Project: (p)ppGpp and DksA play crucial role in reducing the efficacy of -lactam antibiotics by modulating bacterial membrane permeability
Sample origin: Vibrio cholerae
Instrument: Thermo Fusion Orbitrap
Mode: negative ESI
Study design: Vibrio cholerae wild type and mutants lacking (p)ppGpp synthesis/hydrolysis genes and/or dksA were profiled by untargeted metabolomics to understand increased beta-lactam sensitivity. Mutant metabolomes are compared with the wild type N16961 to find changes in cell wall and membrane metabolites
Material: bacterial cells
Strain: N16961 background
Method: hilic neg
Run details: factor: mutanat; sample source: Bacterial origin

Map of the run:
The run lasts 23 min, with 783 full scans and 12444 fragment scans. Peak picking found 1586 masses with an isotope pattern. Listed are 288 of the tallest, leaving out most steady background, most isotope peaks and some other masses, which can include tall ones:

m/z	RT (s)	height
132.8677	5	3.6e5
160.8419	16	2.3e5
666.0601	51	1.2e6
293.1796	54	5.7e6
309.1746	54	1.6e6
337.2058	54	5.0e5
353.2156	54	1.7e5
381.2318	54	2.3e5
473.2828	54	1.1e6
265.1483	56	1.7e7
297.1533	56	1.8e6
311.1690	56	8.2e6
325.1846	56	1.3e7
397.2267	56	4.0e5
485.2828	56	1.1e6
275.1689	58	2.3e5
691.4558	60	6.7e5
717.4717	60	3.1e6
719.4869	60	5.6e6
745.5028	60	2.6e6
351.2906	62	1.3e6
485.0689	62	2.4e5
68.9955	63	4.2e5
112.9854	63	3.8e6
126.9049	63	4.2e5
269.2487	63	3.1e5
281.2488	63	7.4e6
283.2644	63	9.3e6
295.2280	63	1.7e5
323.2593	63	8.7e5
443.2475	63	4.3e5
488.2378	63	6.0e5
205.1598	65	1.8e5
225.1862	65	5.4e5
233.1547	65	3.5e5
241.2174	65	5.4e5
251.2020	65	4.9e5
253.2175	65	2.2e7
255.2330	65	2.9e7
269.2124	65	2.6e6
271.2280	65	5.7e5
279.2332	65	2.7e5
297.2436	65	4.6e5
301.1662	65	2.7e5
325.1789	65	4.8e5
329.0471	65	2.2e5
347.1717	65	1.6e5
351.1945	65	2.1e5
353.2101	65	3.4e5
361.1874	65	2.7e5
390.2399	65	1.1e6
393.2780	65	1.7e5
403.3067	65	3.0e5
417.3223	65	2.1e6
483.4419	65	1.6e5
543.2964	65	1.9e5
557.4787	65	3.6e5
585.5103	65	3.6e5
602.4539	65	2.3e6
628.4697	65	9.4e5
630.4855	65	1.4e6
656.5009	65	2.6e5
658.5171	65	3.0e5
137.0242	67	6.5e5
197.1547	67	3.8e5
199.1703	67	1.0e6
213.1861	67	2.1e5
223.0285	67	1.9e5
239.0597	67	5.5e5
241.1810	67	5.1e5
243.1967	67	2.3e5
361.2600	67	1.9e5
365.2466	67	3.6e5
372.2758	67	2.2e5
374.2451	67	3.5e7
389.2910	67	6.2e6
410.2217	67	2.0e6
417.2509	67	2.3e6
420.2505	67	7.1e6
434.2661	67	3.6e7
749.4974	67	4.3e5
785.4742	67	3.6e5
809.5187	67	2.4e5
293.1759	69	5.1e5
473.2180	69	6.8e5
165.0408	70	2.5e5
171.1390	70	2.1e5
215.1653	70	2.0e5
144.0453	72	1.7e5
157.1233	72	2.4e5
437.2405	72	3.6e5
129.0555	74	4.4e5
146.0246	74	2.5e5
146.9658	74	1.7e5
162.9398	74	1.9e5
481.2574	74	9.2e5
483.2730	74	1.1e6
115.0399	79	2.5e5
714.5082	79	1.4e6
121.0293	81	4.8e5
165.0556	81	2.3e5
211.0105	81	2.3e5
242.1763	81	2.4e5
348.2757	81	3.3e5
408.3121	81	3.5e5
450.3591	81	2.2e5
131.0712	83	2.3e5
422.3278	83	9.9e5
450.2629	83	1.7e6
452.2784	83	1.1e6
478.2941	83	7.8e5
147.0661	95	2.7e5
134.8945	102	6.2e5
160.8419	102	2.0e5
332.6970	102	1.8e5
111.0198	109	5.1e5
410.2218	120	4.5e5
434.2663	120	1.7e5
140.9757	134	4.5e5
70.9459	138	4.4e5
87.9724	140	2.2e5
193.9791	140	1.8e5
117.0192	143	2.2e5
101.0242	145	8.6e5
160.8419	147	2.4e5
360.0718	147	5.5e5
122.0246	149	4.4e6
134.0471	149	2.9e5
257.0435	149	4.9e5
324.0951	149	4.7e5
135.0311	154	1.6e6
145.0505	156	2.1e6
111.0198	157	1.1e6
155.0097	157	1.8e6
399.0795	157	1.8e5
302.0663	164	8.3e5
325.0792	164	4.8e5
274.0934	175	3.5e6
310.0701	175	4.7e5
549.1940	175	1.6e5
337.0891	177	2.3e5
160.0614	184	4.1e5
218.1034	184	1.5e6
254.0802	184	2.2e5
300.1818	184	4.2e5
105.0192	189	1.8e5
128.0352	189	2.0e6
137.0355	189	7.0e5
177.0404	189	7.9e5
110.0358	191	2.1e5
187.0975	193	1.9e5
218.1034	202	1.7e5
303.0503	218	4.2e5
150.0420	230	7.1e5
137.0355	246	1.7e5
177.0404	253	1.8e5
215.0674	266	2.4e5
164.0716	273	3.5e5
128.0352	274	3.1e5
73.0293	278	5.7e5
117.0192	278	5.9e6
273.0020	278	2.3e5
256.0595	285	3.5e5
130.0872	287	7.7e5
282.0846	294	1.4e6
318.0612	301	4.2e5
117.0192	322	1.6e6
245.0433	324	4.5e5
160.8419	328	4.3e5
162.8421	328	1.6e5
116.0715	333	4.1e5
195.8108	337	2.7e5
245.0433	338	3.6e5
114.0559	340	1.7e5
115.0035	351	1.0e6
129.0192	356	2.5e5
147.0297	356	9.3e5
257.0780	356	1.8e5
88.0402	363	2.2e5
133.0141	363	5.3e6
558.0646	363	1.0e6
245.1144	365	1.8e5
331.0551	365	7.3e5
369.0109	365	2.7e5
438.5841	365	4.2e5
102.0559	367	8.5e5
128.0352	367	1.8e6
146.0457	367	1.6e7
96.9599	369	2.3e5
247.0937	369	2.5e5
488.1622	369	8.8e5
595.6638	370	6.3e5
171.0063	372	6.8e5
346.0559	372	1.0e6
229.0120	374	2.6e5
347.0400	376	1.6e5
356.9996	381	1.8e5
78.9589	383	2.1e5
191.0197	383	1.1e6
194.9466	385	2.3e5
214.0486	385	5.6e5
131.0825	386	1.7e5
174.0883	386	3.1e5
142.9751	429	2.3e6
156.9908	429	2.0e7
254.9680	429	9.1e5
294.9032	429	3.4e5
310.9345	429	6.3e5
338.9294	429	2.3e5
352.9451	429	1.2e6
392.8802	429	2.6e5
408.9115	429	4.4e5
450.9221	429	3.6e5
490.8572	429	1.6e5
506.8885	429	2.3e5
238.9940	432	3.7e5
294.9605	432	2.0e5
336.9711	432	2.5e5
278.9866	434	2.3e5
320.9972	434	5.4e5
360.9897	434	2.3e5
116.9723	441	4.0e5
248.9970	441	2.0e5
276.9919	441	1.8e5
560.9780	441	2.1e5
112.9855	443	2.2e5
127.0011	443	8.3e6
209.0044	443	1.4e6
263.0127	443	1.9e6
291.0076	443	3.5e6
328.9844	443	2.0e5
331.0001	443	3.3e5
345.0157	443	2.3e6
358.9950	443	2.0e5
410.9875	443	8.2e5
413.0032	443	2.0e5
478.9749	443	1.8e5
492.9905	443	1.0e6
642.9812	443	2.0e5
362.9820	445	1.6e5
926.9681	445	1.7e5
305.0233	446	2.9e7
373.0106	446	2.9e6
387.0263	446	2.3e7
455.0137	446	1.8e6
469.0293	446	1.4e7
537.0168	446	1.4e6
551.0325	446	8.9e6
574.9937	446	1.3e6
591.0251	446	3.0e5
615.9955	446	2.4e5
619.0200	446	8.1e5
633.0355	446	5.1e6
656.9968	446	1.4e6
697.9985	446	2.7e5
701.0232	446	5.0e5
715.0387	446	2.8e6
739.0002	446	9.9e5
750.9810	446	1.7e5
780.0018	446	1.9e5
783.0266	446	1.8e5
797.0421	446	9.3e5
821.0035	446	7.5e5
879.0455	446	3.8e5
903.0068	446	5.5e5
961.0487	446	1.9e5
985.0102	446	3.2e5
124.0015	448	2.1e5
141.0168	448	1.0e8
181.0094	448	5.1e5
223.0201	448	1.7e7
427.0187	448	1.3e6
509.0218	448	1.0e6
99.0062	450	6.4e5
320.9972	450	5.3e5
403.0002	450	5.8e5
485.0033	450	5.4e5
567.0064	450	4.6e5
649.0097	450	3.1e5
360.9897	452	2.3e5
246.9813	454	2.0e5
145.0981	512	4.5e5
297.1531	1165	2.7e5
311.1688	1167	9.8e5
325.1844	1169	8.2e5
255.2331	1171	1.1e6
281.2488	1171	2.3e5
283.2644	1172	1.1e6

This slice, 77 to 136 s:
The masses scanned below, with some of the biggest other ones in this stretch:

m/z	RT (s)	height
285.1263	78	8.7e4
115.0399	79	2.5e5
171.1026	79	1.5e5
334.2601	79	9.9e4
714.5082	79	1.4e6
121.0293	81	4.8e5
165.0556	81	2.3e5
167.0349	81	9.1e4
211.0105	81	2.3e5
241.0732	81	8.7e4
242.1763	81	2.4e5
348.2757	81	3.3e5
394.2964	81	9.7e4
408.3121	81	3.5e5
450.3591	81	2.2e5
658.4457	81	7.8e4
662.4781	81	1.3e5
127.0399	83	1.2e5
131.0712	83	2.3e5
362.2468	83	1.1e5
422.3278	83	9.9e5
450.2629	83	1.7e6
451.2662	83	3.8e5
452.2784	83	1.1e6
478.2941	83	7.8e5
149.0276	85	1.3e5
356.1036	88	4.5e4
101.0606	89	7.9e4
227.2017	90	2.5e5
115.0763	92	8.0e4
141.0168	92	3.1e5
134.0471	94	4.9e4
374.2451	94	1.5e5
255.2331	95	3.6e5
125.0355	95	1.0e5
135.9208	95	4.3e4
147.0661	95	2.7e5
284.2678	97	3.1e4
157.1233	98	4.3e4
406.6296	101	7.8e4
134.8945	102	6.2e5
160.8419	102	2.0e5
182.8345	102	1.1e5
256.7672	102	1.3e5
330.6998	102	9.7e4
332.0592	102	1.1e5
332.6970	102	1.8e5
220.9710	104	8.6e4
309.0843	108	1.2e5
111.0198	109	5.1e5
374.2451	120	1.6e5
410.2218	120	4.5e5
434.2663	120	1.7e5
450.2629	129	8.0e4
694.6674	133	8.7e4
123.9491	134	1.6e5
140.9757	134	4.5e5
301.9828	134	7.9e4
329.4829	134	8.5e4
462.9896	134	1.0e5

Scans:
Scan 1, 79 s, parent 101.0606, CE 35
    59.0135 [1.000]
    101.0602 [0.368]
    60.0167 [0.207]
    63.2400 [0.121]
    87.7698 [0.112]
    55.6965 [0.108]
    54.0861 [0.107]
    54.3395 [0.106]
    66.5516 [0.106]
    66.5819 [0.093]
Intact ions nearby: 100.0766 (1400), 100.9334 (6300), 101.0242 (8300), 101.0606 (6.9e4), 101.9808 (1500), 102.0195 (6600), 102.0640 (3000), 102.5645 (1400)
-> Ion C5H9O2-, likely [M-H]- of C5H10O2; structure open. (p = 0.78).
Annotated peaks:
- 59.0135: C2H3O2-
- 101.0602: C5H9O2- precursor
Candidates for C5H10O2 [M-H]-, with the chance of each:
- Propyl acetate, CCCOC(C)=O, p=0.11
- Isopropyl acetate, CC(=O)OC(C)C, p=0.11
- none of these, p=0.78

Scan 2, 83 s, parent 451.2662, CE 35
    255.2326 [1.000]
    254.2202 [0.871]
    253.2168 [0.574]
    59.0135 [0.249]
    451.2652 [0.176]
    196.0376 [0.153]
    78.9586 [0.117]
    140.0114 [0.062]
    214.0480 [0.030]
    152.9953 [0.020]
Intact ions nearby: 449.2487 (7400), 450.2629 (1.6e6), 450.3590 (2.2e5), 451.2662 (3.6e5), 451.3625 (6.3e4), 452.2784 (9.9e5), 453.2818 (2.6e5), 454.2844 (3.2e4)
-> Probably LPE 16:1, C21H42NO7P, as [M-H]-. What was isolated is the M+1 isotope of that ion. (p = 0.79)

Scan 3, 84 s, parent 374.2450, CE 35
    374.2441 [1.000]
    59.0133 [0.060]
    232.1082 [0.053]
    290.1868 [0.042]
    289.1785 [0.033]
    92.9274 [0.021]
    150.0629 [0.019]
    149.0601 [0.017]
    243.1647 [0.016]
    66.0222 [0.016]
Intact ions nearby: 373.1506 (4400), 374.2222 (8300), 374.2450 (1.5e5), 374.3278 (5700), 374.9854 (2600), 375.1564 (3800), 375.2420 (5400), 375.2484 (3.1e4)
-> Tentative composition C21H32N3O3-. (p = 0.71).
Annotated peaks:
- 59.0133: C2H3O2-
- 66.0222: C3H2N2-•
- 149.0601: C9H9O2-
- 232.1082: C12H14N3O2-
- 289.1785: C16H23N3O2-•
- 290.1868: C16H24N3O2-
- 374.2441: C21H32N3O3- precursor

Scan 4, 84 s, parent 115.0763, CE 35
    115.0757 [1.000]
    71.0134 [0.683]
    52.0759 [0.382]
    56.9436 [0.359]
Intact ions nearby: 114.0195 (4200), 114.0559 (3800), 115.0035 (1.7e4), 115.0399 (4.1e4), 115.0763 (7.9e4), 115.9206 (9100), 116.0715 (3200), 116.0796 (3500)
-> The ion is C6H11O2-. A better scan would help confirm this.

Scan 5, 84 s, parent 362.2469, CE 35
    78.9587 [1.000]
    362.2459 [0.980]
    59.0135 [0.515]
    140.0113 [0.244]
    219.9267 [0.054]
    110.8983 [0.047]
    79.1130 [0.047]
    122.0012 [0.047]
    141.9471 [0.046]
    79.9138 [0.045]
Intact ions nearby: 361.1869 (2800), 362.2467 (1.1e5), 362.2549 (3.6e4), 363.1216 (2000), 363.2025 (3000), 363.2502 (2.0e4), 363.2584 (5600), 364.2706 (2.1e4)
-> The ion is C18H37NO4P-. A better scan would help confirm this. (p = 0.93).
Annotated peaks:
- 78.9587: O3P-
- 122.0012: C2H5NO3P-
- 140.0113: C2H7NO4P-
- 362.2459: C18H37NO4P- precursor

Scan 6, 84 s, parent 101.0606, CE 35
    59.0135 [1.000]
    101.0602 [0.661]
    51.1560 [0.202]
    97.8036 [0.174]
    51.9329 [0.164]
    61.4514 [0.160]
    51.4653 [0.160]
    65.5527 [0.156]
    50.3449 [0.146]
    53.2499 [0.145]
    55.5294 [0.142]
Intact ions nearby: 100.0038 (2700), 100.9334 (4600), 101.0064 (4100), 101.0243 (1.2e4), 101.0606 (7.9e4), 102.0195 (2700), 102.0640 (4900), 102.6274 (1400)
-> Tentative composition C5H9O2-. A better scan would help confirm this.

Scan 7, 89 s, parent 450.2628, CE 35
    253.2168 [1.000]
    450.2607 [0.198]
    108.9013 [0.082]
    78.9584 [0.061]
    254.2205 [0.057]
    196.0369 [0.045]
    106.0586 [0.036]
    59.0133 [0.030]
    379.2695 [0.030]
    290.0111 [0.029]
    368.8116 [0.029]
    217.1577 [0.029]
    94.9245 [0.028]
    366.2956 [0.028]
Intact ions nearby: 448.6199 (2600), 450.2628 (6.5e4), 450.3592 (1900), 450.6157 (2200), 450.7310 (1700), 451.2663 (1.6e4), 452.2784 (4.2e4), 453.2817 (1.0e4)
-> LPE 16:1, C21H42NO7P, [M-H]-; lysophosphatidylethanolamine by its class-specific fragments.
Annotated peaks:
- 78.9584: O3P-
- 196.0369: C5H11NO5P-
- 253.2168: C16H29O2-
- 450.2607: C21H41NO7P- precursor

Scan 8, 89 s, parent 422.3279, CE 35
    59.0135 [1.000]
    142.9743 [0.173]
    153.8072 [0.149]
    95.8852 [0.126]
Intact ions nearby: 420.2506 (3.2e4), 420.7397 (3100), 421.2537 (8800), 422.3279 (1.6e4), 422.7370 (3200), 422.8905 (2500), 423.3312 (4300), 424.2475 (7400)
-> Tentative composition C25H44NO4-. (p = 0.64).
Annotated peaks:
- 59.0135: C2H3O2-

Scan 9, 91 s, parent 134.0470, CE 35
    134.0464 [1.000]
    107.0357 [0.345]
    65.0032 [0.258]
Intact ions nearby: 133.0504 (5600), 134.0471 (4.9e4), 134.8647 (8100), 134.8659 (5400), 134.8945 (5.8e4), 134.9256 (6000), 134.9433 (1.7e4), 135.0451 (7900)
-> Ion C5H4N5-, likely [M-H]- of C5H5N5; structure open. A better scan would help confirm this. (p = 0.91).
Annotated peaks:
- 107.0357: C4H3N4-
- 134.0464: C5H4N5- precursor
Candidates for C5H5N5 [M-H]-, with the chance of each:
- Adenine, Nc1nc[nH]c2ncnc1-2, p=0.46
- none of these, p=0.54

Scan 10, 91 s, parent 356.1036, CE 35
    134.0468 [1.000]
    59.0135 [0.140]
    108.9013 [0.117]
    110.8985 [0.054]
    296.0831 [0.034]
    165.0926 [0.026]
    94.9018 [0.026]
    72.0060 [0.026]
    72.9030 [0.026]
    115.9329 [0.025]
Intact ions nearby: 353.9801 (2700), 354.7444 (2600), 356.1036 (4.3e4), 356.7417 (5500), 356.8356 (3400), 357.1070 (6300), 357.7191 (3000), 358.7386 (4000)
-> [M+CH3COO]- of C11H15N5O3S, probably 5'-methylthioadenosine, CSCC1OC(n2cnc3c(N)ncnc32)C(O)C1O. (p = 0.79).
Annotated peaks:
- 59.0135: C2H3O2-
- 134.0468: C5H4N5- deprotonated adenine
Candidates for C11H15N5O3S [M+CH3COO]-, with the chance of each:
- 5'-methylthioadenosine, CSCC1OC(n2cnc3c(N)ncnc32)C(O)C1O, p=0.79
- none of these, p=0.21

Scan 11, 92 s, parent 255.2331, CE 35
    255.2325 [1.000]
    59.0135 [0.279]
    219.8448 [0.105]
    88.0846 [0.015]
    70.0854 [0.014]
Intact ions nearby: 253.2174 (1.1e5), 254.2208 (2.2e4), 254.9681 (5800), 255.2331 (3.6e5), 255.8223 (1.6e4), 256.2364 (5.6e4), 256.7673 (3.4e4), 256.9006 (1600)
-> The ion is C16H31O2-. (p = 0.98).
Annotated peaks:
- 59.0135: C2H3O2-
- 255.2325: C16H31O2- precursor

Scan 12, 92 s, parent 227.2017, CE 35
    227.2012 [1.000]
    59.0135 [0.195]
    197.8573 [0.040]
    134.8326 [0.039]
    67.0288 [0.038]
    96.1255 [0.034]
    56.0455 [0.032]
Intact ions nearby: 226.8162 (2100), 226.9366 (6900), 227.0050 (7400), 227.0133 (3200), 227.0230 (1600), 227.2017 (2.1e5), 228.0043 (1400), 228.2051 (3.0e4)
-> The ion is C14H27O2-. (p = 0.99).
Annotated peaks:
- 59.0135: C2H3O2-
- 227.2012: C14H27O2- precursor
Candidates for C14H28O2 [M-H]-, with the chance of each:
- Dodecyl acetate, CCCCCCCCCCCCOC(C)=O, p=0.13
- none of these, p=0.87

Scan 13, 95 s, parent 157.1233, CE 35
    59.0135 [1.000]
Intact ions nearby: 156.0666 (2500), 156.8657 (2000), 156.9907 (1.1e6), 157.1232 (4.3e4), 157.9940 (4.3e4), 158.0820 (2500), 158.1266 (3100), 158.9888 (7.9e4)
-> Ion C9H17O2-, likely [M-H]- of C9H18O2; structure open. A better scan would help confirm this. (p = 0.79) The spectrum may be mixed.
Annotated peaks:
- 59.0135: C2H3O2-
Candidates for C9H18O2 [M-H]-, with the chance of each:
- Heptyl acetate, CCCCCCCOC(C)=O, p=0.22
- none of these, p=0.78

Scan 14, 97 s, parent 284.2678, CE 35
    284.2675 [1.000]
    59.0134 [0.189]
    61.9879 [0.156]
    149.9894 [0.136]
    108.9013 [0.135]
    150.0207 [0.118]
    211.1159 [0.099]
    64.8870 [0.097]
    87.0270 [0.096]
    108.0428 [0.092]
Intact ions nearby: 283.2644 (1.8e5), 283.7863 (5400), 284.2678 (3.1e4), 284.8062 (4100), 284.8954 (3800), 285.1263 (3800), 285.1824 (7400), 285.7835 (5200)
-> Tentative composition C18H35O2-. What was isolated is the M+1 isotope of that ion.

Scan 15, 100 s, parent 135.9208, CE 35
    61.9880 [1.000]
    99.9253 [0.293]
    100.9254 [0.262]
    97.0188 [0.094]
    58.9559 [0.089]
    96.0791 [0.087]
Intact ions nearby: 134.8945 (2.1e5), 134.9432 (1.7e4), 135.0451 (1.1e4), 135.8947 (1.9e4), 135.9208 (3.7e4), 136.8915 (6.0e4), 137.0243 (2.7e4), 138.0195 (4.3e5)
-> Reads as inorganic or metal-containing ion. (p = 0.80) The spectrum may be mixed.

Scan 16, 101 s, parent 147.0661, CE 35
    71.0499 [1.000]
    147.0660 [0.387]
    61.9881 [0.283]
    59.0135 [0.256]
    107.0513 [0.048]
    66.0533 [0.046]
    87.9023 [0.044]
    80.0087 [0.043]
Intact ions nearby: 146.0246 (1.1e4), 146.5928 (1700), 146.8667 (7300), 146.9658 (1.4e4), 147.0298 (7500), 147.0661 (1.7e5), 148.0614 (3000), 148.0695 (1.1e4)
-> The ion is C6H11O4-. (p = 0.99).
Annotated peaks:
- 59.0135: C2H3O2-
- 71.0499: C4H7O-
- 147.0660: C6H11O4- precursor

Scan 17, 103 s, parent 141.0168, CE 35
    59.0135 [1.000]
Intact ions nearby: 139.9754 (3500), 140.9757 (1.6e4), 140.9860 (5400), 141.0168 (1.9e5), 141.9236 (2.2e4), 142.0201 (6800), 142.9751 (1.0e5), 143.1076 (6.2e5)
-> Formula C4H5F3O2 ([M-H]-), rings plus double bonds: 1. No structure assigned.
Annotated peaks:
- 59.0135: C2H3O2-

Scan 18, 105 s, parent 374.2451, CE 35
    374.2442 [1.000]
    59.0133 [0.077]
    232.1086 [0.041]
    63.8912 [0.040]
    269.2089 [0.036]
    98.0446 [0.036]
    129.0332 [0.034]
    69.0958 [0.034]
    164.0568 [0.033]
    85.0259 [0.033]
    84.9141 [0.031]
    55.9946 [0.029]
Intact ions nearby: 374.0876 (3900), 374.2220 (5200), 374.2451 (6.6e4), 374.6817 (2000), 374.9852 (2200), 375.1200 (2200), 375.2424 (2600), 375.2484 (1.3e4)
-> Tentative composition C21H32N3O3-. Another ion of the same compound would help confirm this.

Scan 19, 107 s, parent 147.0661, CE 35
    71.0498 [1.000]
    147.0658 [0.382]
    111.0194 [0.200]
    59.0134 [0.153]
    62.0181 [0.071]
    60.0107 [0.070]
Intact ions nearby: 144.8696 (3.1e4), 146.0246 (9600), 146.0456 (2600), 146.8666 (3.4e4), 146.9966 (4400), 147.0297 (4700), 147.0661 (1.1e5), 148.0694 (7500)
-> The ion is C6H11O4-. (p = 0.98).
Annotated peaks:
- 59.0134: C2H3O2-
- 71.0498: C4H7O-
- 147.0658: C6H11O4- precursor

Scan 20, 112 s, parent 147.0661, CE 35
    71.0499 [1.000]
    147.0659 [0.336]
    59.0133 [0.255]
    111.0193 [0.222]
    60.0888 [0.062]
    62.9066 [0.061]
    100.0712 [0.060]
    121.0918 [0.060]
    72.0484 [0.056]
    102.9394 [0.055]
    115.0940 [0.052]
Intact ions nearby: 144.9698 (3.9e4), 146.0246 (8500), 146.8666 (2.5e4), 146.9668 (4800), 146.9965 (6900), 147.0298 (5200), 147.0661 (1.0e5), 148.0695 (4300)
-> The ion is C6H11O4-. A better scan would help confirm this. (p = 0.97).
Annotated peaks:
- 59.0133: C2H3O2-
- 71.0499: C4H7O-
- 147.0659: C6H11O4- precursor

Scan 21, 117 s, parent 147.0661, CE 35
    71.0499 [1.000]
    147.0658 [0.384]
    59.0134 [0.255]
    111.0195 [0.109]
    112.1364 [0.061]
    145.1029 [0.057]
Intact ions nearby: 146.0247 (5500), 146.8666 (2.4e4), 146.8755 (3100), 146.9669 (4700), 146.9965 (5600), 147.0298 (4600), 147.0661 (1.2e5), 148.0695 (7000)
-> The ion is C6H11O4-. (p = 0.98).
Annotated peaks:
- 59.0134: C2H3O2-
- 71.0499: C4H7O-
- 147.0658: C6H11O4- precursor

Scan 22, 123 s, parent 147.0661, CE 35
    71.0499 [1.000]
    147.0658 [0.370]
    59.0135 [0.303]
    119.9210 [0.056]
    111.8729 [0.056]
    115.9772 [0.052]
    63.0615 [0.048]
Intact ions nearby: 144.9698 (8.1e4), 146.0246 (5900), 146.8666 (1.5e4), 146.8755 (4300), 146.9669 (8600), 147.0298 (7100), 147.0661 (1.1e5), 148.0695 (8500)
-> The ion is C6H11O4-. (p = 0.99).
Annotated peaks:
- 59.0135: C2H3O2-
- 71.0499: C4H7O-
- 147.0658: C6H11O4- precursor

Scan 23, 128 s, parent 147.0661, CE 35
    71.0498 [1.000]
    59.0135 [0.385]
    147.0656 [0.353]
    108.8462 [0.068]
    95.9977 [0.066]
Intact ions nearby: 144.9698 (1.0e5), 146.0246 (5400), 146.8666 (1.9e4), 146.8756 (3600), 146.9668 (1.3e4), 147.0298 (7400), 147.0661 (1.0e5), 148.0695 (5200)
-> The ion is C6H11O4-. (p = 1.00).
Annotated peaks:
- 59.0135: C2H3O2-
- 71.0498: C4H7O-
- 147.0656: C6H11O4- precursor

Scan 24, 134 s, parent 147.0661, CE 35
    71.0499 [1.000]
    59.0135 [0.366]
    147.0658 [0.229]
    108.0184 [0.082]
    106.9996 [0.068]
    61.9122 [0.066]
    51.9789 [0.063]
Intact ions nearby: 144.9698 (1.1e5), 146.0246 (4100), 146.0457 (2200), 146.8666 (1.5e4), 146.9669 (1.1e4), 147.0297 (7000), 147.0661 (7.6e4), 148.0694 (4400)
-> The ion is C6H11O4-. (p = 0.99).
Annotated peaks:
- 59.0135: C2H3O2-
- 71.0499: C4H7O-
- 147.0658: C6H11O4- precursor

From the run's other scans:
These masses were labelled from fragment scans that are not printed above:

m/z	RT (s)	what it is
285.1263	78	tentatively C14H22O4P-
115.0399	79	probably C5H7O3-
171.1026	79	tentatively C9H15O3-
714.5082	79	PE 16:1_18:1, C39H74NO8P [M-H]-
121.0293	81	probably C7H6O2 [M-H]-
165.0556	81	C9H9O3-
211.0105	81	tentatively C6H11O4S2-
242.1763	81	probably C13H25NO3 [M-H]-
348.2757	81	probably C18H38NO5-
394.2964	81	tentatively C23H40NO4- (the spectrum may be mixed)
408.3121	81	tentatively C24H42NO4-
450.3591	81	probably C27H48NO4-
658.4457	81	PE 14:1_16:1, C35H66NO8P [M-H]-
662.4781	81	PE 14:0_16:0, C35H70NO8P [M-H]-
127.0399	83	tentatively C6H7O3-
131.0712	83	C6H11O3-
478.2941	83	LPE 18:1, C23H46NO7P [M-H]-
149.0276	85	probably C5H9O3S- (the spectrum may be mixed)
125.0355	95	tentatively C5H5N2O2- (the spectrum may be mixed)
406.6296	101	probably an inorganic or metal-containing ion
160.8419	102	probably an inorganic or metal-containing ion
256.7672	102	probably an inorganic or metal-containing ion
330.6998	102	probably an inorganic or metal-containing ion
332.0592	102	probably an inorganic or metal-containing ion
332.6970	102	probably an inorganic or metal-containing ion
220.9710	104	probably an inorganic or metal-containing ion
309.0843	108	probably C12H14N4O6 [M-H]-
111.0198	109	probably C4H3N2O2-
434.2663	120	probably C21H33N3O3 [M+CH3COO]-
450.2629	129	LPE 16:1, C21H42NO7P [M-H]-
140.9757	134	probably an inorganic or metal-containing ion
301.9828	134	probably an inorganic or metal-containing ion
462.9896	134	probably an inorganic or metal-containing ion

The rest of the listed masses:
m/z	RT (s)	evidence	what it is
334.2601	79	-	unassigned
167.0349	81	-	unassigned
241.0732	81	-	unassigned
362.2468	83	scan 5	probably C18H37NO4P-
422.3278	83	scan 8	tentatively C25H44NO4-
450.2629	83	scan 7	LPE 16:1, C21H42NO7P [M-H]-
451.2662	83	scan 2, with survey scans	probably an isotope peak of 450.2629
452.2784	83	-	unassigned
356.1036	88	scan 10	likely 5'-methylthioadenosine, C11H15N5O3S [M+CH3COO]-
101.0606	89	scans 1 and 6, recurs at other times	probably C5H10O2 [M-H]- (perhaps background, or a peak's tail)
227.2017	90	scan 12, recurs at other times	C14H27O2- (perhaps background, or a peak's tail)
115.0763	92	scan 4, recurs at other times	probably C6H11O2- (perhaps background, or a peak's tail)
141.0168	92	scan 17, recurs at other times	probably C4H5F3O2 [M-H]- (perhaps background, or a peak's tail)
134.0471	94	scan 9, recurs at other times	probably C5H5N5 [M-H]- (perhaps background, or a peak's tail)
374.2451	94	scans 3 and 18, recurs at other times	tentatively C21H32N3O3- (perhaps background, or a peak's tail)
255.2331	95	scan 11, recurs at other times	C16H31O2- (perhaps background, or a peak's tail)
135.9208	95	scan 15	probably an inorganic or metal-containing ion
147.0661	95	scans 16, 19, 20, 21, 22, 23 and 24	C6H11O4-
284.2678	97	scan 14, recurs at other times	perhaps an isotope peak of C18H35O2- (perhaps background, or a peak's tail)
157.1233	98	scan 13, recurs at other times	probably C9H18O2 [M-H]- (the spectrum may be mixed) (perhaps background, or a peak's tail)
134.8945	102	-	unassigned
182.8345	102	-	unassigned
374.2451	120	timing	probably [M-H]- of the molecule that gives 434.2663 (C21H33N3O3)
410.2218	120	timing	probably [M+Cl]- of the molecule that gives 434.2663 (C21H33N3O3)
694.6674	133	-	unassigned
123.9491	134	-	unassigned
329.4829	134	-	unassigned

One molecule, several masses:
- At 120 s, 3 masses probably come from one molecule, C21H33N3O3: 434.2663 [M+CH3COO]-, 374.2451 [M-H]- and 410.2218 [M+Cl]-.